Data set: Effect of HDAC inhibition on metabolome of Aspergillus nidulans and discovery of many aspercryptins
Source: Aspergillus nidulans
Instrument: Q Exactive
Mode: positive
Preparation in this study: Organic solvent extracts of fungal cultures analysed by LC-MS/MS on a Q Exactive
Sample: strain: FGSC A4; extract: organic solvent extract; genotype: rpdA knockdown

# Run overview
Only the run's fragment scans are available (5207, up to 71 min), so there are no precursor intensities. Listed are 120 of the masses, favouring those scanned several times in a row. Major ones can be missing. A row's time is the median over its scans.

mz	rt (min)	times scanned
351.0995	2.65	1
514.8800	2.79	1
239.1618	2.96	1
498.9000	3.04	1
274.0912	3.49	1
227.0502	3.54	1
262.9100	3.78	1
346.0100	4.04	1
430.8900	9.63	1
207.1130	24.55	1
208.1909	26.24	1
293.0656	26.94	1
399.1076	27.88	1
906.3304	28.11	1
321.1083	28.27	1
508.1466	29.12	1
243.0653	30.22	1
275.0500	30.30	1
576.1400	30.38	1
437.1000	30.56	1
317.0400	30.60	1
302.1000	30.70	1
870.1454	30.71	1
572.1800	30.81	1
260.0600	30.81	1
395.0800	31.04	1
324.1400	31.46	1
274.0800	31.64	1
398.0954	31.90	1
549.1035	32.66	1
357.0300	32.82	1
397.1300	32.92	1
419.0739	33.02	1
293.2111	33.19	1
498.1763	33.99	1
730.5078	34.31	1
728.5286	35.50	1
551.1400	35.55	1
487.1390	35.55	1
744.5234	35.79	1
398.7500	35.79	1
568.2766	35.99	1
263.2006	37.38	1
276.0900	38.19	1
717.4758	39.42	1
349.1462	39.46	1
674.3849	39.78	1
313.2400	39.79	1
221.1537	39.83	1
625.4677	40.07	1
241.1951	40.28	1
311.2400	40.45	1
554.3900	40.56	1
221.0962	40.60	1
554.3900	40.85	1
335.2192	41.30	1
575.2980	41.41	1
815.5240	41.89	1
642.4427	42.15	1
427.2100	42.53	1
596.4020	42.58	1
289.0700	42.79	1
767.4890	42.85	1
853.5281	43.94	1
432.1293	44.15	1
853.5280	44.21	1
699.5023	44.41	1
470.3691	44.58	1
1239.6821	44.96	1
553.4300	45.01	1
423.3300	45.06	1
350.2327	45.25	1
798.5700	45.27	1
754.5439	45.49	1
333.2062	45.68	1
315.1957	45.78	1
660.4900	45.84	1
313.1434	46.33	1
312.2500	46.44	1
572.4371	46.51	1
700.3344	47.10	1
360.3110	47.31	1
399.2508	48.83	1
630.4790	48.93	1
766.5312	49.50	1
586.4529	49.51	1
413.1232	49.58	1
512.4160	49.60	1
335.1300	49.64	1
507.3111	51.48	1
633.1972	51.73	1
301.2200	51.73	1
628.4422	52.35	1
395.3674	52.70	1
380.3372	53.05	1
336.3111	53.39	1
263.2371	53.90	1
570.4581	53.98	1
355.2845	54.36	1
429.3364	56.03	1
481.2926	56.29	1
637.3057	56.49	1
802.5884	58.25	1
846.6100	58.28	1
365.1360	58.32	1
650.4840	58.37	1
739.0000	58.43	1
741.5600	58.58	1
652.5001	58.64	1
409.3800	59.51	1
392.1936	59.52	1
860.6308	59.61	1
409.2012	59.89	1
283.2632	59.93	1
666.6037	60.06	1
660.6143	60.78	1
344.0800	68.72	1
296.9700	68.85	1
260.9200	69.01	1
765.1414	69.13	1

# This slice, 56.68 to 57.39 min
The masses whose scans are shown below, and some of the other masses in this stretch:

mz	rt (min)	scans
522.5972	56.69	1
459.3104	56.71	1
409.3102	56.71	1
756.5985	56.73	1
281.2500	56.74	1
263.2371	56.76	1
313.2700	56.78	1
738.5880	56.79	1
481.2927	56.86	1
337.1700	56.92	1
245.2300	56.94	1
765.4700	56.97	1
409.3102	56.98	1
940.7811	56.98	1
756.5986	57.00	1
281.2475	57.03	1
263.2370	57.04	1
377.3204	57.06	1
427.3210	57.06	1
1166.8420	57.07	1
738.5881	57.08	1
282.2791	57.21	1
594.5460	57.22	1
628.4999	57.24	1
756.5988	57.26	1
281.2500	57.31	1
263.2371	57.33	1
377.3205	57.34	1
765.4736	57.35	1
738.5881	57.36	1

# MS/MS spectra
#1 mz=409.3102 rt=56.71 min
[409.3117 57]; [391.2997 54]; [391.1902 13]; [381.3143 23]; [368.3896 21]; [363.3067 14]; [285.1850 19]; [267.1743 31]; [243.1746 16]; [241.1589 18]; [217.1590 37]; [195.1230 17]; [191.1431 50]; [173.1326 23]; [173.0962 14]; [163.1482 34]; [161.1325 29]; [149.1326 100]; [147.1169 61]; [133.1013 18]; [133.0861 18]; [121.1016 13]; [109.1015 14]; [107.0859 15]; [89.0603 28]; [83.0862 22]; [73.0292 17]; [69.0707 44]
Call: The ion is C28H41O2+. Estimated probability 0.99.
Assigned peaks:
  69.0707: C5H9+
  73.0292: C3H5O2+
  83.0862: C6H11+
  107.0859: C8H11+
  109.1015: C8H13+
  121.1016: C9H13+
  133.1013: C10H13+
  147.1169: C11H15+
  149.1326: C11H17+
  161.1325: C12H17+
  163.1482: C12H19+
  173.0962: C12H13O+
  173.1326: C13H17+
  191.1431: C13H19O+
  217.1590: C15H21O+
  241.1589: C17H21O+
  243.1746: C17H23O+
  267.1743: C19H23O+
  285.1850: C19H25O2+
  363.3067: C27H39+ loss of CH2O2
  381.3143: C27H41O+ loss of CO
  391.2997: C28H39O+ loss of H2O
  409.3117: precursor

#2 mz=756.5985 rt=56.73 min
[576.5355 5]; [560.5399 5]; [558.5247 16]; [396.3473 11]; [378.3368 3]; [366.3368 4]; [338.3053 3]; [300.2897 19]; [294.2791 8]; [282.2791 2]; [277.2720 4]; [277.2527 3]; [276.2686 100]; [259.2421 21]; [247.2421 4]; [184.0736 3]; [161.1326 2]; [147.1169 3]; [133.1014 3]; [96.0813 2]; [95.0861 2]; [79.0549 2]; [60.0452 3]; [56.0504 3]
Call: C43H82NO9+; most likely C43H81NO9 as [M+H]+. No structure assigned. Estimated probability 0.98.
Assigned peaks:
  259.2421: C19H31+
  276.2686: C19H34N+
  294.2791: C19H36NO+
  300.2897: C18H38NO2+
  366.3368: C23H44NO2+
  396.3473: C24H46NO3+
  558.5247: C37H68NO2+
  560.5399: C37H70NO2+
  576.5355: C37H70NO3+

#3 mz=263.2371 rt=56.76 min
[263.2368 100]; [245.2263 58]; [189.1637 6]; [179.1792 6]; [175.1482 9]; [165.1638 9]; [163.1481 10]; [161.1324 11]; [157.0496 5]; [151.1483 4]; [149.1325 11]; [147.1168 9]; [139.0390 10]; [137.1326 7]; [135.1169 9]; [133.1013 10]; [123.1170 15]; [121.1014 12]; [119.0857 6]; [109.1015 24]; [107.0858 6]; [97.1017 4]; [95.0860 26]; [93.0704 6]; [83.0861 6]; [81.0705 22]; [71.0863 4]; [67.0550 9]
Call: The ion is C18H31O+. Estimated probability 1.00. Likely class: Fatty Acyls.
Assigned peaks:
  67.0550: C5H7+
  71.0863: C5H11+
  81.0705: C6H9+
  83.0861: C6H11+
  93.0704: C7H9+
  95.0860: C7H11+
  97.1017: C7H13+
  107.0858: C8H11+
  109.1015: C8H13+
  119.0857: C9H11+
  121.1014: C9H13+
  123.1170: C9H15+
  133.1013: C10H13+
  135.1169: C10H15+
  137.1326: C10H17+
  147.1168: C11H15+
  149.1325: C11H17+
  151.1483: C11H19+
  161.1324: C12H17+
  163.1481: C12H19+
  165.1638: C12H21+ loss of C6H10O
  175.1482: C13H19+ loss of C5H12O
  179.1792: C13H23+ loss of C5H8O
  189.1637: C14H21+ loss of C4H10O
  245.2263: C18H29+ loss of H2O
  263.2368: precursor

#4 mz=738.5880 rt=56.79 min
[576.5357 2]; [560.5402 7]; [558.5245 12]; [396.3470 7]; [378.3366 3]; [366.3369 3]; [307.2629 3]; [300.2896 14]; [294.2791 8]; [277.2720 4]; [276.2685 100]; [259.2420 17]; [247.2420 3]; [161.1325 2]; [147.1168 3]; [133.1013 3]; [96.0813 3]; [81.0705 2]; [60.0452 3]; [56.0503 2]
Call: C43H80NO8+; most likely C43H79NO8 as [M+H]+. No structure assigned. Estimated probability 0.93.
Assigned peaks:
  259.2420: C19H31+
  276.2685: C19H34N+
  294.2791: C19H36NO+
  300.2896: C18H38NO2+
  396.3470: C24H46NO3+
  558.5245: C37H68NO2+
  560.5402: C37H70NO2+

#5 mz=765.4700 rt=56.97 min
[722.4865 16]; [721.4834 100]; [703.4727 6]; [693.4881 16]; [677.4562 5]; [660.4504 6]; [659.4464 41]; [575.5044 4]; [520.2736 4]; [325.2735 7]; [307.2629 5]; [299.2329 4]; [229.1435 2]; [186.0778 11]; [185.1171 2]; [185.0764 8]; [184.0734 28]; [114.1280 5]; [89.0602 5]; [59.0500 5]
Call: Losses from the precursor: CO2 to 721.4834. By mass alone: 59.0500 C3H7O+.

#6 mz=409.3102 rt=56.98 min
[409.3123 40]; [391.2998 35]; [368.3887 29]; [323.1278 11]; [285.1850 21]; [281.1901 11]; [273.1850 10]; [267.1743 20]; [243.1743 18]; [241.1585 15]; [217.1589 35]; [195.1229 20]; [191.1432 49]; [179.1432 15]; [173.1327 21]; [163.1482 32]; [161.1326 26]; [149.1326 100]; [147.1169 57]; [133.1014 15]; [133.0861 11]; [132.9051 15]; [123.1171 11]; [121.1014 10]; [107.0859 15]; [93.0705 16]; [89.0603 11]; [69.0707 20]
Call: The ion is C28H41O2+. Estimated probability 0.99.
Assigned peaks:
  69.0707: C5H9+
  93.0705: C7H9+
  107.0859: C8H11+
  121.1014: C9H13+
  123.1171: C9H15+
  133.1014: C10H13+
  147.1169: C11H15+
  149.1326: C11H17+
  161.1326: C12H17+
  163.1482: C12H19+
  173.1327: C13H17+
  179.1432: C12H19O+
  191.1432: C13H19O+
  217.1589: C15H21O+
  241.1585: C17H21O+
  243.1743: C17H23O+
  267.1743: C19H23O+
  273.1850: C18H25O2+
  281.1901: C20H25O+
  285.1850: C19H25O2+
  391.2998: C28H39O+ loss of H2O
  409.3123: precursor

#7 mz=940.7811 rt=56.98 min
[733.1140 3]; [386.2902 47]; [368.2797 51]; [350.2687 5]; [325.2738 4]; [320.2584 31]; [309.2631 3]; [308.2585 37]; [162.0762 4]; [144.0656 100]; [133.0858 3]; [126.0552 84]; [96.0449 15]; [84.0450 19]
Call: By mass alone: 144.0656 C6H10NO3+, 96.0449 C5H6NO+, 84.0450 C4H6NO+.

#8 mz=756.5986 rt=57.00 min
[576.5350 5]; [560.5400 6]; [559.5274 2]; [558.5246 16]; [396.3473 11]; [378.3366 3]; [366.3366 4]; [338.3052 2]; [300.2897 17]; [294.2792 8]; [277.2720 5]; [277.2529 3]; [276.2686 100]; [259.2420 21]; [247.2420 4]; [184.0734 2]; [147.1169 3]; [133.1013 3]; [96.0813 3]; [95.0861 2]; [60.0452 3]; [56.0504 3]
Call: C43H82NO9+; most likely C43H81NO9 as [M+H]+. No structure assigned. Estimated probability 0.98.
Assigned peaks:
  247.2420: C18H31+
  259.2420: C19H31+
  276.2686: C19H34N+
  294.2792: C19H36NO+
  300.2897: C18H38NO2+
  396.3473: C24H46NO3+
  558.5246: C37H68NO2+
  560.5400: C37H70NO2+
  576.5350: C37H70NO3+

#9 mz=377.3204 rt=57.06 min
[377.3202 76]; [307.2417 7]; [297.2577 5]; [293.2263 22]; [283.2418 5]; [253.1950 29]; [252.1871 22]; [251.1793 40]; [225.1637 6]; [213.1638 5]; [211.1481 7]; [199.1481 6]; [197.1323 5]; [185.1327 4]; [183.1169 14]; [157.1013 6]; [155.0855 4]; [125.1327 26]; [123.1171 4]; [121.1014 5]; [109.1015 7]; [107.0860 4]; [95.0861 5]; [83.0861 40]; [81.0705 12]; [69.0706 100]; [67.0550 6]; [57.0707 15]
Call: The ion is C28H41+. Estimated probability 1.00.
Assigned peaks:
  57.0707: C4H9+
  67.0550: C5H7+
  69.0706: C5H9+
  81.0705: C6H9+
  83.0861: C6H11+
  95.0861: C7H11+
  109.1015: C8H13+
  121.1014: C9H13+
  125.1327: C9H17+
  157.1013: C12H13+
  183.1169: C14H15+
  185.1327: C14H17+
  197.1323: C15H17+
  199.1481: C15H19+
  211.1481: C16H19+
  213.1638: C16H21+
  225.1637: C17H21+
  251.1793: C19H23+
  252.1871: C19H24+•
  253.1950: C19H25+
  283.2418: C21H31+ loss of C7H10
  293.2263: C22H29+ loss of C6H12
  297.2577: C22H33+ loss of C6H8
  307.2417: C23H31+ loss of C5H10
  377.3202: precursor

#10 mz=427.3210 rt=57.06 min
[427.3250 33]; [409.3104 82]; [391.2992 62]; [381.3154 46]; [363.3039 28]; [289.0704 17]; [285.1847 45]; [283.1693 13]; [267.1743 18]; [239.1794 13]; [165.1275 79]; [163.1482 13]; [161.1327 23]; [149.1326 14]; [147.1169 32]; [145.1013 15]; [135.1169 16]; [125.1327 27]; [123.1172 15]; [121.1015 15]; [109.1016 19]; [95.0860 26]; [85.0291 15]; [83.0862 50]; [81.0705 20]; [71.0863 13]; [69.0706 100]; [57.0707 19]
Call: The ion is C28H43O3+. Estimated probability 0.98.
Assigned peaks:
  57.0707: C4H9+
  69.0706: C5H9+
  71.0863: C5H11+
  81.0705: C6H9+
  83.0862: C6H11+
  85.0291: C4H5O2+
  95.0860: C7H11+
  109.1016: C8H13+
  121.1015: C9H13+
  123.1172: C9H15+
  125.1327: C9H17+
  135.1169: C10H15+
  145.1013: C11H13+
  147.1169: C11H15+
  149.1326: C11H17+
  161.1327: C12H17+
  163.1482: C12H19+
  165.1275: C11H17O+
  239.1794: C18H23+
  267.1743: C19H23O+
  283.1693: C19H23O2+
  285.1847: C19H25O2+
  363.3039: C27H39+ loss of CH2O2 + H2O
  381.3154: C27H41O+ loss of CH2O2
  391.2992: C28H39O+ loss of 2 H2O
  409.3104: C28H41O2+ loss of H2O
  427.3250: precursor

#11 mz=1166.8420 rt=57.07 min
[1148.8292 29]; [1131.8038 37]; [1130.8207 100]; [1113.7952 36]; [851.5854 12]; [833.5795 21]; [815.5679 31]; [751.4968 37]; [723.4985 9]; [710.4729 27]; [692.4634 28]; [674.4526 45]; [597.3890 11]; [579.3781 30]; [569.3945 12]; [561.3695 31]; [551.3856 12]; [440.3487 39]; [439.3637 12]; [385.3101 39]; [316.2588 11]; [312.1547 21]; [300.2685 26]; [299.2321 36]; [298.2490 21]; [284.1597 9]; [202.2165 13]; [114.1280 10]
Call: Losses from the precursor: H2O + NH3 to 1131.8038, 2 H2O to 1130.8207. By mass alone: 114.1280 C7H16N+.

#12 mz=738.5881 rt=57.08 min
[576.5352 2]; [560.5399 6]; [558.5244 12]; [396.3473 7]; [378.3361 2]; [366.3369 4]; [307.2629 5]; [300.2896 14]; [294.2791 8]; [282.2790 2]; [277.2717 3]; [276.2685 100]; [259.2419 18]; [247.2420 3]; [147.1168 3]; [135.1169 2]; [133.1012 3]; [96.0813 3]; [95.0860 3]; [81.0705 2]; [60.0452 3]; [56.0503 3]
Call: C43H80NO8+; most likely C43H79NO8 as [M+H]+. No structure assigned. Estimated probability 0.93. Likely class: Sphingolipids.
Assigned peaks:
  259.2419: C19H31+
  276.2685: C19H34N+
  294.2791: C19H36NO+
  300.2896: C18H38NO2+
  307.2629: C20H35O2+
  396.3473: C24H46NO3+
  558.5244: C37H68NO2+
  560.5399: C37H70NO2+

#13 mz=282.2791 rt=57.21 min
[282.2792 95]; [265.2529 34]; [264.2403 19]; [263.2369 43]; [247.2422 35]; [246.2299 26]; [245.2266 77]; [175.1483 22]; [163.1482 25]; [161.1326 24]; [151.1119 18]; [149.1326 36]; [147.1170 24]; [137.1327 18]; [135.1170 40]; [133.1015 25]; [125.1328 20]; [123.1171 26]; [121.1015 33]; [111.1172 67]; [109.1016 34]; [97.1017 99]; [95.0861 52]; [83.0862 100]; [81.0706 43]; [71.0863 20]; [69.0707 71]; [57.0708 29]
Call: C18H36NO+; most likely C18H35NO as [M+H]+. No structure assigned. Estimated probability 0.86.
Assigned peaks:
  57.0708: C4H9+
  69.0707: C5H9+
  71.0863: C5H11+
  81.0706: C6H9+
  83.0862: C6H11+
  95.0861: C7H11+
  97.1017: C7H13+
  109.1016: C8H13+
  111.1172: C8H15+
  121.1015: C9H13+
  123.1171: C9H15+
  125.1328: C9H17+
  133.1015: C10H13+
  135.1170: C10H15+
  137.1327: C10H17+
  147.1170: C11H15+
  149.1326: C11H17+
  151.1119: C10H15O+
  247.2422: C18H31+ loss of H2O + NH3
  265.2529: C18H33O+ loss of NH3
  282.2792: precursor

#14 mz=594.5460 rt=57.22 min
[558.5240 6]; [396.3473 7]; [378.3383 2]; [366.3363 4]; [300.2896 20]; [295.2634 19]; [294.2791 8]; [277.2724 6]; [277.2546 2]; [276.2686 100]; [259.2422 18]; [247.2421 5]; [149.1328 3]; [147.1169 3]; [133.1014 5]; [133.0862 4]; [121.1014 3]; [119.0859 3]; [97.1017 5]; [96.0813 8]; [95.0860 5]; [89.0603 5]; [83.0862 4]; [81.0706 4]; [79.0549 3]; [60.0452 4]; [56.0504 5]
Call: Likely the lipid Cer 37:2;O3 (C37H71NO4, [M+H]+). Estimated probability 0.88.
Assigned peaks:
  56.0504: C3H6N+
  60.0452: C2H6NO+
  95.0860: C7H11+
  96.0813: C6H10N+
  97.1017: C7H13+
  133.1014: C10H13+
  247.2421: C18H31+
  259.2422: C19H31+
  276.2686: C19H34N+
  294.2791: C19H36NO+
  295.2634: C19H35O2+
  300.2896: C18H38NO2+
  396.3473: C24H46NO3+
  558.5240: C37H68NO2+ loss of 2 H2O

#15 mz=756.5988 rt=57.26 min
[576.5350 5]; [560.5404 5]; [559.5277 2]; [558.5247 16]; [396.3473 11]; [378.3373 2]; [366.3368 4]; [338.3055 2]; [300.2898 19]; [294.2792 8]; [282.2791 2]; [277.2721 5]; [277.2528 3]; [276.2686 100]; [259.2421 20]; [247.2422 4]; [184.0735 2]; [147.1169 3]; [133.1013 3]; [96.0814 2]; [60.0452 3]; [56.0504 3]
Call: C43H82NO9+; most likely C43H81NO9 as [M+H]+. No structure assigned. Estimated probability 0.98. Likely class: Sphingolipids.
Assigned peaks:
  259.2421: C19H31+
  276.2686: C19H34N+
  294.2792: C19H36NO+
  300.2898: C18H38NO2+
  396.3473: C24H46NO3+
  558.5247: C37H68NO2+
  560.5404: C37H70NO2+
  576.5350: C37H70NO3+

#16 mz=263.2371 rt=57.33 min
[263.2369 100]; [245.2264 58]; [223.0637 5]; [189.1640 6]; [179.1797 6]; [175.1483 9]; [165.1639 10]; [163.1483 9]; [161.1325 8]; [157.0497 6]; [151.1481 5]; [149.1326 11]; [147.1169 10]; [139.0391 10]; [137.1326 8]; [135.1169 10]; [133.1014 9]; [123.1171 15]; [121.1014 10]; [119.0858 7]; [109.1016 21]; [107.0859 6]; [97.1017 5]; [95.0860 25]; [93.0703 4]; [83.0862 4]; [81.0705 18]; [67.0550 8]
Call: The ion is C18H31O+. Estimated probability 1.00.
Assigned peaks:
  67.0550: C5H7+
  81.0705: C6H9+
  83.0862: C6H11+
  93.0703: C7H9+
  95.0860: C7H11+
  97.1017: C7H13+
  107.0859: C8H11+
  109.1016: C8H13+
  119.0858: C9H11+
  121.1014: C9H13+
  123.1171: C9H15+
  133.1014: C10H13+
  135.1169: C10H15+
  137.1326: C10H17+
  147.1169: C11H15+
  149.1326: C11H17+
  151.1481: C11H19+
  161.1325: C12H17+
  163.1483: C12H19+
  165.1639: C12H21+ loss of C6H10O
  175.1483: C13H19+ loss of C5H12O
  179.1797: C13H23+ loss of C5H8O
  189.1640: C14H21+ loss of C4H10O
  245.2264: C18H29+ loss of H2O
  263.2369: precursor

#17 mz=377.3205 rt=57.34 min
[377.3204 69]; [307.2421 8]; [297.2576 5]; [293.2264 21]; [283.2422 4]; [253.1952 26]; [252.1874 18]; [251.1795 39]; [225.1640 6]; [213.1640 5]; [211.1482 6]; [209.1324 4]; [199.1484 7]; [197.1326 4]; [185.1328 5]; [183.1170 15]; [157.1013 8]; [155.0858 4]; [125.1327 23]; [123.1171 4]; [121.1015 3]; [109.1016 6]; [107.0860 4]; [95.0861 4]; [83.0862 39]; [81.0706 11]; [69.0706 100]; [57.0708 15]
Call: The ion is C28H41+. Estimated probability 1.00. Likely class: Steroids and steroid derivatives.
Assigned peaks:
  57.0708: C4H9+
  69.0706: C5H9+
  81.0706: C6H9+
  83.0862: C6H11+
  109.1016: C8H13+
  125.1327: C9H17+
  157.1013: C12H13+
  183.1170: C14H15+
  185.1328: C14H17+
  197.1326: C15H17+
  199.1484: C15H19+
  211.1482: C16H19+
  213.1640: C16H21+
  225.1640: C17H21+
  251.1795: C19H23+
  252.1874: C19H24+•
  253.1952: C19H25+
  293.2264: C22H29+ loss of C6H12
  297.2576: C22H33+ loss of C6H8
  307.2421: C23H31+ loss of C5H10
  377.3204: precursor

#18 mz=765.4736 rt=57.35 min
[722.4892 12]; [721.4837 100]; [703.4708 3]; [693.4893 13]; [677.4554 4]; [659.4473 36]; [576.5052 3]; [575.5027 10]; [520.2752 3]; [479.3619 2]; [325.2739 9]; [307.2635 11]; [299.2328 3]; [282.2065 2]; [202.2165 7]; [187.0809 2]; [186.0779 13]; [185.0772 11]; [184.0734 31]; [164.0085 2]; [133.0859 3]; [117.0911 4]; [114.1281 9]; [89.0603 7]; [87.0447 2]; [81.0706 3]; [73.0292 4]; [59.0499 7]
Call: Losses from the precursor: CO2 to 721.4837. By mass alone: 114.1281 C7H16N+, 89.0603 C4H9O2+, 59.0499 C3H7O+.

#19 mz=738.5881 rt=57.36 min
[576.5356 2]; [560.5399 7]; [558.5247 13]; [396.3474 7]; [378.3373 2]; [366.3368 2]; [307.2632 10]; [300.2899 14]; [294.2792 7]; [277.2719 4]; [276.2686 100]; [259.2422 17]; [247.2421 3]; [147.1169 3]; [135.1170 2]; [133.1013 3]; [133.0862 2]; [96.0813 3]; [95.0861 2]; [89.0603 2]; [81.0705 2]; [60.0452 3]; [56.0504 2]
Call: C43H80NO8+; most likely C43H79NO8 as [M+H]+. No structure assigned. Estimated probability 0.93.
Assigned peaks:
  259.2422: C19H31+
  276.2686: C19H34N+
  294.2792: C19H36NO+
  300.2899: C18H38NO2+
  307.2632: C20H35O2+
  396.3474: C24H46NO3+
  558.5247: C37H68NO2+
  560.5399: C37H70NO2+

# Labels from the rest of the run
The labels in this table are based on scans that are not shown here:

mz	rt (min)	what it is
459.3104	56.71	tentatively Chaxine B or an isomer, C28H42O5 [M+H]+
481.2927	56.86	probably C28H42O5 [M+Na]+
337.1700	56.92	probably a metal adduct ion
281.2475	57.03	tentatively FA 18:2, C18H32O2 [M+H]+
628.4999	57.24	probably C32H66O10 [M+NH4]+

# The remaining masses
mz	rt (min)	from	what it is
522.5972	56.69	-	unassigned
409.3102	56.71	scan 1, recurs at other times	C28H41O2+ (perhaps background, or a peak's tail)
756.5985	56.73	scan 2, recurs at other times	probably C43H81NO9 [M+H]+ (perhaps background, or a peak's tail)
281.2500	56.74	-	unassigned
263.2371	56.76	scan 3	C18H31O+
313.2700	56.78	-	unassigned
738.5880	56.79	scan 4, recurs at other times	probably C43H79NO8 [M+H]+ (perhaps background, or a peak's tail)
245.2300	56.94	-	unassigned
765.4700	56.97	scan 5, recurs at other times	unassigned (perhaps background, or a peak's tail)
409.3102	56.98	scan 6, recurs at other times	C28H41O2+ (perhaps background, or a peak's tail)
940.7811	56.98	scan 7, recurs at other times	unassigned (perhaps background, or a peak's tail)
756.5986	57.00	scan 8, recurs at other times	probably C43H81NO9 [M+H]+ (perhaps background, or a peak's tail)
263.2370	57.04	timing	probably [M+H-H2O]+ of the molecule that gives 281.2475 (tentatively FA 18:2)
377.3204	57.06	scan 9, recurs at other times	C28H41+ (perhaps background, or a peak's tail)
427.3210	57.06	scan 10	C28H43O3+
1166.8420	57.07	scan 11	unassigned
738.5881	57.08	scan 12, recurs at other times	probably C43H79NO8 [M+H]+ (perhaps background, or a peak's tail)
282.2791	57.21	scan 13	probably C18H35NO [M+H]+
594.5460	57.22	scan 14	likely Cer 37:2;O3, C37H71NO4 [M+H]+
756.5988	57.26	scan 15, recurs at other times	probably C43H81NO9 [M+H]+ (perhaps background, or a peak's tail)
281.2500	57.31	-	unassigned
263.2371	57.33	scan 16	C18H31O+
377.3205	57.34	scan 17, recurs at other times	C28H41+ (perhaps background, or a peak's tail)
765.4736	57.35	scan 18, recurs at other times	unassigned (perhaps background, or a peak's tail)
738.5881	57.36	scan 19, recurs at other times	probably C43H79NO8 [M+H]+ (perhaps background, or a peak's tail)

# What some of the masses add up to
- At 57.03 min, 2 masses probably come from one molecule, tentatively FA 18:2 (C18H32O2): 281.2475 [M+H]+ and 263.2370 [M+H-H2O]+.